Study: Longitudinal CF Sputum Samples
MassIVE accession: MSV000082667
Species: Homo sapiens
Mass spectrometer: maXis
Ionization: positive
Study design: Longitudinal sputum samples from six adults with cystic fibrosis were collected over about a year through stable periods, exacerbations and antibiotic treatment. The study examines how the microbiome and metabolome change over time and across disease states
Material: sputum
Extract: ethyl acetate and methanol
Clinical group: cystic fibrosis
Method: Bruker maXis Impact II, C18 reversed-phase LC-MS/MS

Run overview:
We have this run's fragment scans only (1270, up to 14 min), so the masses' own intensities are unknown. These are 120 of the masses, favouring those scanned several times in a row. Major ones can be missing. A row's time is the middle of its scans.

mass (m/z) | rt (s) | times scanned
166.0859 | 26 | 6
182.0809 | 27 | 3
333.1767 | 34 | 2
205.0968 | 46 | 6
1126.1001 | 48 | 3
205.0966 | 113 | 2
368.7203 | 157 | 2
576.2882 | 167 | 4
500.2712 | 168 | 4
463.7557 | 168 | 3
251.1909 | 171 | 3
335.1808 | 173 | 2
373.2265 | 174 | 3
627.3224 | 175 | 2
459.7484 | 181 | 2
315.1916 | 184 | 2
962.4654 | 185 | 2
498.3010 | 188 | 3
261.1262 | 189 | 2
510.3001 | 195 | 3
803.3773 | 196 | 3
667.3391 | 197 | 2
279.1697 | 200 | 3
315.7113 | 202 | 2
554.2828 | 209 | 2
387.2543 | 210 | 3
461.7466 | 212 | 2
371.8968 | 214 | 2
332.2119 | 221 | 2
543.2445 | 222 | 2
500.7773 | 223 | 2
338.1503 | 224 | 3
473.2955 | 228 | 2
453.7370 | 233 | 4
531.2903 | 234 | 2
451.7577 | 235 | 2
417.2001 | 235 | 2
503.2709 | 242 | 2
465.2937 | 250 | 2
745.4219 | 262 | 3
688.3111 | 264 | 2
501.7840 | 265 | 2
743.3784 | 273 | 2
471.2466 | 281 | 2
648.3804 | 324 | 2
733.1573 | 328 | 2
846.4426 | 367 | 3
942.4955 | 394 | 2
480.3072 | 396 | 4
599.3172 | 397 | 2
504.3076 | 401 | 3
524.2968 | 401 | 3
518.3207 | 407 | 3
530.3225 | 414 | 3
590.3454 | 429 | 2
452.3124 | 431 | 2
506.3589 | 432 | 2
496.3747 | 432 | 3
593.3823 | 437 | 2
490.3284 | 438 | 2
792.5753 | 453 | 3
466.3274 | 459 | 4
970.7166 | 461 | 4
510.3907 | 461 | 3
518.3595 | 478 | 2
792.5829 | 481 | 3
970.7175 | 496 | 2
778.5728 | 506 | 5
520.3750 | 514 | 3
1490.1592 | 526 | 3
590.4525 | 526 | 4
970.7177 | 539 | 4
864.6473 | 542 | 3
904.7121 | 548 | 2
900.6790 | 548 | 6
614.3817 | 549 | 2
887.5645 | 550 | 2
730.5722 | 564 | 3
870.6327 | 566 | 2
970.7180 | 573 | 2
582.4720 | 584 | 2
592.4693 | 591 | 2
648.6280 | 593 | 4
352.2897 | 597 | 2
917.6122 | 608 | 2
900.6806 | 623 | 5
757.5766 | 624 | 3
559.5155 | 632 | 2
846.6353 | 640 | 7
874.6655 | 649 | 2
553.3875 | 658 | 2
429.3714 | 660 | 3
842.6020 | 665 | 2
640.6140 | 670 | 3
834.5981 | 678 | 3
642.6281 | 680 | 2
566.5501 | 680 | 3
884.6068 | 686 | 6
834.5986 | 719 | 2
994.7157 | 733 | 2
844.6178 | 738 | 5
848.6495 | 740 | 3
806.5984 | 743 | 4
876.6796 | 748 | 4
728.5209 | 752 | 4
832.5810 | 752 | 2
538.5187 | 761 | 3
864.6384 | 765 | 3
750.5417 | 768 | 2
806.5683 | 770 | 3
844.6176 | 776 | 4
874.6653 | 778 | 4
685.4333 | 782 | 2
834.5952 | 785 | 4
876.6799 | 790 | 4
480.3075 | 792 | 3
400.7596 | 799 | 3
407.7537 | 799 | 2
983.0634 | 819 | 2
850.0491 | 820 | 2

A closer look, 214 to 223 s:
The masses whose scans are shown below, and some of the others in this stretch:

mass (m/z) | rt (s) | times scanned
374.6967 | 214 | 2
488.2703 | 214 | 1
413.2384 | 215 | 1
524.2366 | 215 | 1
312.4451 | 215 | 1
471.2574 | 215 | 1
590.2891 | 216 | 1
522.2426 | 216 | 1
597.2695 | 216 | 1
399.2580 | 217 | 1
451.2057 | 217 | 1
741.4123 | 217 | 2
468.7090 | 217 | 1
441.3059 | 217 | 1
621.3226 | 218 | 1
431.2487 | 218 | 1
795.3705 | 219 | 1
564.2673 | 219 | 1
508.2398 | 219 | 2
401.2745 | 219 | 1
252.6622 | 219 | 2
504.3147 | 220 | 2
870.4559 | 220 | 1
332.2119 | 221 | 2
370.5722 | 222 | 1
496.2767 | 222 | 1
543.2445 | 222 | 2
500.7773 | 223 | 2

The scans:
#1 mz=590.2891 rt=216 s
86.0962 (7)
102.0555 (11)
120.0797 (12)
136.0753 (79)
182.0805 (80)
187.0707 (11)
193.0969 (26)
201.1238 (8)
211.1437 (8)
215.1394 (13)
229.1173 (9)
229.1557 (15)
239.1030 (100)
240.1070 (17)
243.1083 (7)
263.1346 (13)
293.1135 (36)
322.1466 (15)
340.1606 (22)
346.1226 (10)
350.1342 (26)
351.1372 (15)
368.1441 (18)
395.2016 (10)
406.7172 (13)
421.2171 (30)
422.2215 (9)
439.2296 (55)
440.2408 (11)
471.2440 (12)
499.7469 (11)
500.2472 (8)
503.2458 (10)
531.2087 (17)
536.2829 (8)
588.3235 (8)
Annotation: Low-mass fragments fit 136.0753 C8H10NO+, 86.0962 C5H12N+. Formula: undetermined. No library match.

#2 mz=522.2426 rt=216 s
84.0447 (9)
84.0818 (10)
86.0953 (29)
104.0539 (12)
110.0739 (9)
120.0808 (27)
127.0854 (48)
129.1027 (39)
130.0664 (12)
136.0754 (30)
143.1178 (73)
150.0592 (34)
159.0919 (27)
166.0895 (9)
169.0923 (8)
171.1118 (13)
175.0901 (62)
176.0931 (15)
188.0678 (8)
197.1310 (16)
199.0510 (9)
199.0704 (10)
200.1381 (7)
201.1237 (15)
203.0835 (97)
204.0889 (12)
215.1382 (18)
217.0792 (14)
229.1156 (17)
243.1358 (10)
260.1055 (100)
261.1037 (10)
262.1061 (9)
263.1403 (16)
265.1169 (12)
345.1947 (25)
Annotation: Best ion formula, uncertain: C21H40N5O6S2+. (p = 0.69).
Peak formulas, by exact mass:
84.0447 C4H6NO+
86.0953 C5H12N+
120.0808 C8H10N+
127.0854 C6H11N2O+
129.1027 C6H13N2O+
136.0754 C8H10NO+
143.1178 C7H15N2O+
159.0919 C10H11N2+
166.0895 C6H16NO2S+
171.1118 C8H15N2O2+
175.0901 C7H15N2OS+
199.0704 C8H11N2O4+
200.1381 C9H18N3O2+
201.1237 C9H17N2O3+
203.0835 C8H15N2O2S+
215.1382 C10H19N2O3+
217.0792 C12H13N2S+
229.1156 C8H15N5O3+•
243.1358 C14H17N3O+•
261.1037 C12H15N5S+•
262.1061 C14H16NO4+
265.1169 C13H17N2O4+
345.1947 C15H29N4O3S+

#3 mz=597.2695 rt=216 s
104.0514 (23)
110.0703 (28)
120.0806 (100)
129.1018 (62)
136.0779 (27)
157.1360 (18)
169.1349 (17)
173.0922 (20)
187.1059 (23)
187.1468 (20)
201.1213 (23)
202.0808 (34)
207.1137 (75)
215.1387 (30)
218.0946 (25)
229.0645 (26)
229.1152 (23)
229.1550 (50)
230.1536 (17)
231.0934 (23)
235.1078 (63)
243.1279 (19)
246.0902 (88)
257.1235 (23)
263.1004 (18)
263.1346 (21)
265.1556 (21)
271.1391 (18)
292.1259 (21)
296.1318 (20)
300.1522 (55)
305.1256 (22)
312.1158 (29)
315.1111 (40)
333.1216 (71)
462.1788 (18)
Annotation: Low-mass fragments fit 129.1018 C6H13N2O+, 120.0806 C8H10N+, 110.0703 C5H8N3+. Formula: undetermined. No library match.

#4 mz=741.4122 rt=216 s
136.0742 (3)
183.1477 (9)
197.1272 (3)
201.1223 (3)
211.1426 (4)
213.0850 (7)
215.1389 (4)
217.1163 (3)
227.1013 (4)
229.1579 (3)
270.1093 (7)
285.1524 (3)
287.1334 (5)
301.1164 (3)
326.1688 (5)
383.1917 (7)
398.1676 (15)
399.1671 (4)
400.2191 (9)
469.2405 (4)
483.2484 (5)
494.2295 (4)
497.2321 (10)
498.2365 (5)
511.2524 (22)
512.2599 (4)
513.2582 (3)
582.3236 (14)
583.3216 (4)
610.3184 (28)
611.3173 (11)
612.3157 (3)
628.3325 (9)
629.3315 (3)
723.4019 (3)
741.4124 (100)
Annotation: Losses from the precursor: H2O to 723.4019. Formula: undetermined. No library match.

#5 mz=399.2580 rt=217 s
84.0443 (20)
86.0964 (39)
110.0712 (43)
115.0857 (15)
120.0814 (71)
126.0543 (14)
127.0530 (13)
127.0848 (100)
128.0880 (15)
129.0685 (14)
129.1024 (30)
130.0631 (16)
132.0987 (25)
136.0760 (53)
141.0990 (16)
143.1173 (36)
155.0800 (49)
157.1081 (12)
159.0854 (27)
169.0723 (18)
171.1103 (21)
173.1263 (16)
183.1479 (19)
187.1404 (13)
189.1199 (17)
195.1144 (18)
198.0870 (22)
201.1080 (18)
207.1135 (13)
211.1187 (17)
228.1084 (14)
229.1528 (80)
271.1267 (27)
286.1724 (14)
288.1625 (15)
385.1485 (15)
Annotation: Low-mass fragments fit 157.1081 C6H13N4O+, 143.1173 C7H15N2O+, 129.1024 C6H13N2O+, 115.0857 C5H11N2O+, 110.0712 C5H8N3+, 86.0964 C5H12N+, 84.0443 C4H6NO+. Formula: undetermined. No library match.

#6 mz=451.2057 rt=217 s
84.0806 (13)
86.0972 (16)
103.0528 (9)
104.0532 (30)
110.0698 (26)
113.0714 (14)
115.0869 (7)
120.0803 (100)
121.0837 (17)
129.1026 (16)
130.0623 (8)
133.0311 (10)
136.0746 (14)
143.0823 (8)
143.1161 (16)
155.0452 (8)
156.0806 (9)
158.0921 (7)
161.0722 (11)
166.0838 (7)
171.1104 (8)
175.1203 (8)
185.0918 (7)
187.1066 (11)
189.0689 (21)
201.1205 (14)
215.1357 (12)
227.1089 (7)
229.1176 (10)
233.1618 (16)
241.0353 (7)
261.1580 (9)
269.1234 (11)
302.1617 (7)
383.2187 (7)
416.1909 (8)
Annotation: Low-mass fragments fit 158.0921 C6H12N3O2+, 156.0806 C11H10N+, 155.0452 C6H7N2O3+, 120.0803 C8H10N+, 115.0869 C5H11N2O+, 84.0806 C5H10N+. Formula: undetermined. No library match.

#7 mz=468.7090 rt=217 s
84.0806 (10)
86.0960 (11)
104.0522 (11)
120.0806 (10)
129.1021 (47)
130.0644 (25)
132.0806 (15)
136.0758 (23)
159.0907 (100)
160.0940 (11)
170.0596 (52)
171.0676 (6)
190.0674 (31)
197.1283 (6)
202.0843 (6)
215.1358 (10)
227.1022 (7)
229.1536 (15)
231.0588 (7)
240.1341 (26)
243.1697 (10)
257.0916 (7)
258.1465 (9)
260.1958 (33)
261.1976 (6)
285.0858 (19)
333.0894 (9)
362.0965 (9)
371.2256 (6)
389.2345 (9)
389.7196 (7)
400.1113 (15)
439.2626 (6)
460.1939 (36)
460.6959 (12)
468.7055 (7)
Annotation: Low-mass fragments fit 159.0907 C10H11N2+, 136.0758 C8H10NO+, 132.0806 C9H10N+, 130.0644 C9H8N+, 129.1021 C6H13N2O+, 120.0806 C8H10N+, 86.0960 C5H12N+, 84.0806 C5H10N+. Formula: undetermined. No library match.

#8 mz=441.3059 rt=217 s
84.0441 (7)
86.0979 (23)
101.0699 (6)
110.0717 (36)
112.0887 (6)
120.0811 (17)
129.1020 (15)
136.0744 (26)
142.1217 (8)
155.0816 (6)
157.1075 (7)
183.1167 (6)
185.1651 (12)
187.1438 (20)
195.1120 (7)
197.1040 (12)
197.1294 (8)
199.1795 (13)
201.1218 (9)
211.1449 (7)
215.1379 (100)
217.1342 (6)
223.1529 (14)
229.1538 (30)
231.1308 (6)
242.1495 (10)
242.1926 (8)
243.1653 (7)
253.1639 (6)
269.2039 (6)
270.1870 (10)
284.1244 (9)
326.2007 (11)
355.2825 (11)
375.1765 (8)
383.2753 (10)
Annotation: Best ion formula, uncertain: C22H41N4O5+. (p = 0.52).
Peak formulas, by exact mass:
84.0441 C4H6NO+
101.0699 C4H9N2O+
110.0717 C5H8N3+
120.0811 C8H10N+
129.1020 C6H13N2O+
136.0744 C8H10NO+
142.1217 C8H16NO+
155.0816 C7H11N2O2+
157.1075 C6H13N4O+
183.1167 C14H15+
185.1651 C10H21N2O+
187.1438 C9H19N2O2+
195.1120 C10H15N2O2+
197.1040 C10H15NO3+•
199.1795 C11H23N2O+
215.1379 C10H19N2O3+
223.1529 C10H23O5+
229.1538 C11H21N2O3+
242.1495 C11H20N3O3+
284.1244 C12H18N3O5+

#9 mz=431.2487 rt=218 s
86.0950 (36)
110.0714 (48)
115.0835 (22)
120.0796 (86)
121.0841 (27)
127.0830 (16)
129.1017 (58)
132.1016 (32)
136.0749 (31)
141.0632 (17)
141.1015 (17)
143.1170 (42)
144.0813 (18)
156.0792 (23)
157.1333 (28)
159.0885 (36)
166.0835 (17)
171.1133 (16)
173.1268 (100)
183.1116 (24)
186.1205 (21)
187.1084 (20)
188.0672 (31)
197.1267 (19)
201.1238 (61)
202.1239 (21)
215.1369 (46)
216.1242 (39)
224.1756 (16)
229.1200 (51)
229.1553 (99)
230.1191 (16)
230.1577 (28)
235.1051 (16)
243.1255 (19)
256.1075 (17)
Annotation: Low-mass fragments fit 157.1333 C8H17N2O+, 132.1016 C6H14NO2+, 129.1017 C6H13N2O+. Formula: undetermined. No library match.

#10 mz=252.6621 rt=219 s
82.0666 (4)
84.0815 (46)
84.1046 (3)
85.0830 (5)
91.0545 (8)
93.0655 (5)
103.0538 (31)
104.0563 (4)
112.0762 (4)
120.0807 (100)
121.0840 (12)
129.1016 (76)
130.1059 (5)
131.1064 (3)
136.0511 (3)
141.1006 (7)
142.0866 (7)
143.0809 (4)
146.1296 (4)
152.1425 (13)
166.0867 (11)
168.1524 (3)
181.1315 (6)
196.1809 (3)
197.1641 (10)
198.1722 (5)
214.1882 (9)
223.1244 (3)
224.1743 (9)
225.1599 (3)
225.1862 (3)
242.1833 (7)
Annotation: Formula: undetermined. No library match.

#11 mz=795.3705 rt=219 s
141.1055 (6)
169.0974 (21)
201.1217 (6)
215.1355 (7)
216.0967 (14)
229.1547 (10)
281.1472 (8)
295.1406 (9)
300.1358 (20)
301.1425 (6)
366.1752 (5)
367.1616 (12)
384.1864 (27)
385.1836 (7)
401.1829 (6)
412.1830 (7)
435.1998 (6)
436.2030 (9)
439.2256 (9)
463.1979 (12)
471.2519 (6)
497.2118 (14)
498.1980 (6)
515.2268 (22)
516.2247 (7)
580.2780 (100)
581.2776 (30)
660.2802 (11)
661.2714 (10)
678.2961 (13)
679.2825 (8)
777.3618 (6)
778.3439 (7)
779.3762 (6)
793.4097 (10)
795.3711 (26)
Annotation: Best ion formula, uncertain: C35H55N8O11S+. (p = 0.51).
Peak formulas, by exact mass:
216.0967 C8H14N3O4+
229.1547 C11H21N2O3+
295.1406 C14H15N8+
661.2714 C26H43N7O11S+•
679.2825 C29H43N8O9S+
778.3439 C35H52N7O11S+ (NH3 lost)
795.3711 precursor

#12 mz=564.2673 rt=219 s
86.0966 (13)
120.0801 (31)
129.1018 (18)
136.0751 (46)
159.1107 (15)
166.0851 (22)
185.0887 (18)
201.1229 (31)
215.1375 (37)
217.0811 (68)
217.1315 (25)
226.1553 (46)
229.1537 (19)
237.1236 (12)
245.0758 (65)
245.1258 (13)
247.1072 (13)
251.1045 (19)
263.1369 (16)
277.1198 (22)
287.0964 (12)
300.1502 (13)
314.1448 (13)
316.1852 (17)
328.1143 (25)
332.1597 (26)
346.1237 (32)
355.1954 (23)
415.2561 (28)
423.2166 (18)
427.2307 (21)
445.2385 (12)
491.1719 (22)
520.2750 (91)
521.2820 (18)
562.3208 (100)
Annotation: Low-mass fragments fit 136.0751 C8H10NO+, 129.1018 C6H13N2O+, 120.0801 C8H10N+, 86.0966 C5H12N+. Formula: undetermined. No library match.

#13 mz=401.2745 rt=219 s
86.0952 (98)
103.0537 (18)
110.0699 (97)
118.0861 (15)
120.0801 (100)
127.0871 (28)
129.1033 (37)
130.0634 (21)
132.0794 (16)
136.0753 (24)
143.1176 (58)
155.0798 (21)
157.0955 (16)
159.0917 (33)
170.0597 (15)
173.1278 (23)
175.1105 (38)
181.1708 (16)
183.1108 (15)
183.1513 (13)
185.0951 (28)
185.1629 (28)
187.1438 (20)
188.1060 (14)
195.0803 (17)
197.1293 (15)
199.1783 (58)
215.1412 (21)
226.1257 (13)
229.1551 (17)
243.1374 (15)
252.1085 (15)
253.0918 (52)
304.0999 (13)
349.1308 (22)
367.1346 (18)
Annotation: Low-mass fragments fit 173.1278 C8H17N2O2+, 159.0917 C10H11N2+, 143.1176 C7H15N2O+, 136.0753 C8H10NO+, 120.0801 C8H10N+, 118.0861 C5H12NO2+, 103.0537 C8H7+. Formula: undetermined. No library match.

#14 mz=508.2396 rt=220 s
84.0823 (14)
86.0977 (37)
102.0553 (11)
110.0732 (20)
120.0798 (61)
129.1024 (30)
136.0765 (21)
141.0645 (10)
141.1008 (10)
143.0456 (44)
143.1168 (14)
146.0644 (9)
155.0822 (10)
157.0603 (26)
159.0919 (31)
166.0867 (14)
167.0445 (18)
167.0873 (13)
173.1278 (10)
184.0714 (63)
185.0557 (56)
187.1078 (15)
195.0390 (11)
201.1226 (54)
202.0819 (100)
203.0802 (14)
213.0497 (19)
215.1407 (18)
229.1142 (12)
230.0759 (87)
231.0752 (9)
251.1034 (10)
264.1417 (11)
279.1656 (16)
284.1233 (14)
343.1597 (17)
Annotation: Low-mass fragments fit 173.1278 C8H17N2O2+, 159.0919 C10H11N2+, 157.0603 C6H9N2O3+, 129.1024 C6H13N2O+, 120.0798 C8H10N+, 102.0553 C4H8NO2+. Formula: undetermined. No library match.

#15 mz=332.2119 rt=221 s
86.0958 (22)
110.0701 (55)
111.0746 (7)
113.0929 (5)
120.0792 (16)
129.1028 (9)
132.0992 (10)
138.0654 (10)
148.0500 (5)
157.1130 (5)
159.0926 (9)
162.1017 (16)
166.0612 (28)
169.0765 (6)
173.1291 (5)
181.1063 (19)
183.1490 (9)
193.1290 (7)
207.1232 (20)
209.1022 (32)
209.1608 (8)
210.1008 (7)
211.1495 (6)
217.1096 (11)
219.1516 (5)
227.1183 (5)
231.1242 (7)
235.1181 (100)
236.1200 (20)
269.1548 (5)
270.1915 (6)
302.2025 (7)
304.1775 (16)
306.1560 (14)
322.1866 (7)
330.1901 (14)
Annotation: Low-mass fragments fit 162.1017 C9H12N3+, 86.0958 C5H12N+. Formula: undetermined. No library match.

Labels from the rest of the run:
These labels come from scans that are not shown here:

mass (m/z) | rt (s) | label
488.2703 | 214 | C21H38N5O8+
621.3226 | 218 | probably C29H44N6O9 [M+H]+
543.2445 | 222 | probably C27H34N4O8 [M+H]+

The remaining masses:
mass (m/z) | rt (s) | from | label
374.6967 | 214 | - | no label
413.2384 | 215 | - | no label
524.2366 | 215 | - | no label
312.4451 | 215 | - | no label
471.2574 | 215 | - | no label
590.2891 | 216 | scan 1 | no label
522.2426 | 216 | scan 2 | tentatively C21H40N5O6S2+
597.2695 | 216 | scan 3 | no label
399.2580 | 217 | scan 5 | no label
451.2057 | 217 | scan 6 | no label
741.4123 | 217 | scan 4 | no label
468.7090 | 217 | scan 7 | no label
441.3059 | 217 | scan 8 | tentatively C22H41N4O5+
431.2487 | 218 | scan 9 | no label
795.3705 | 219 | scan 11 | tentatively C35H55N8O11S+
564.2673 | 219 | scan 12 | no label
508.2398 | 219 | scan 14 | no label
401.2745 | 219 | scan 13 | no label
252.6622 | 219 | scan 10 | no label
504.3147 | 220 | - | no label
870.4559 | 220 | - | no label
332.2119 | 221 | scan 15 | no label
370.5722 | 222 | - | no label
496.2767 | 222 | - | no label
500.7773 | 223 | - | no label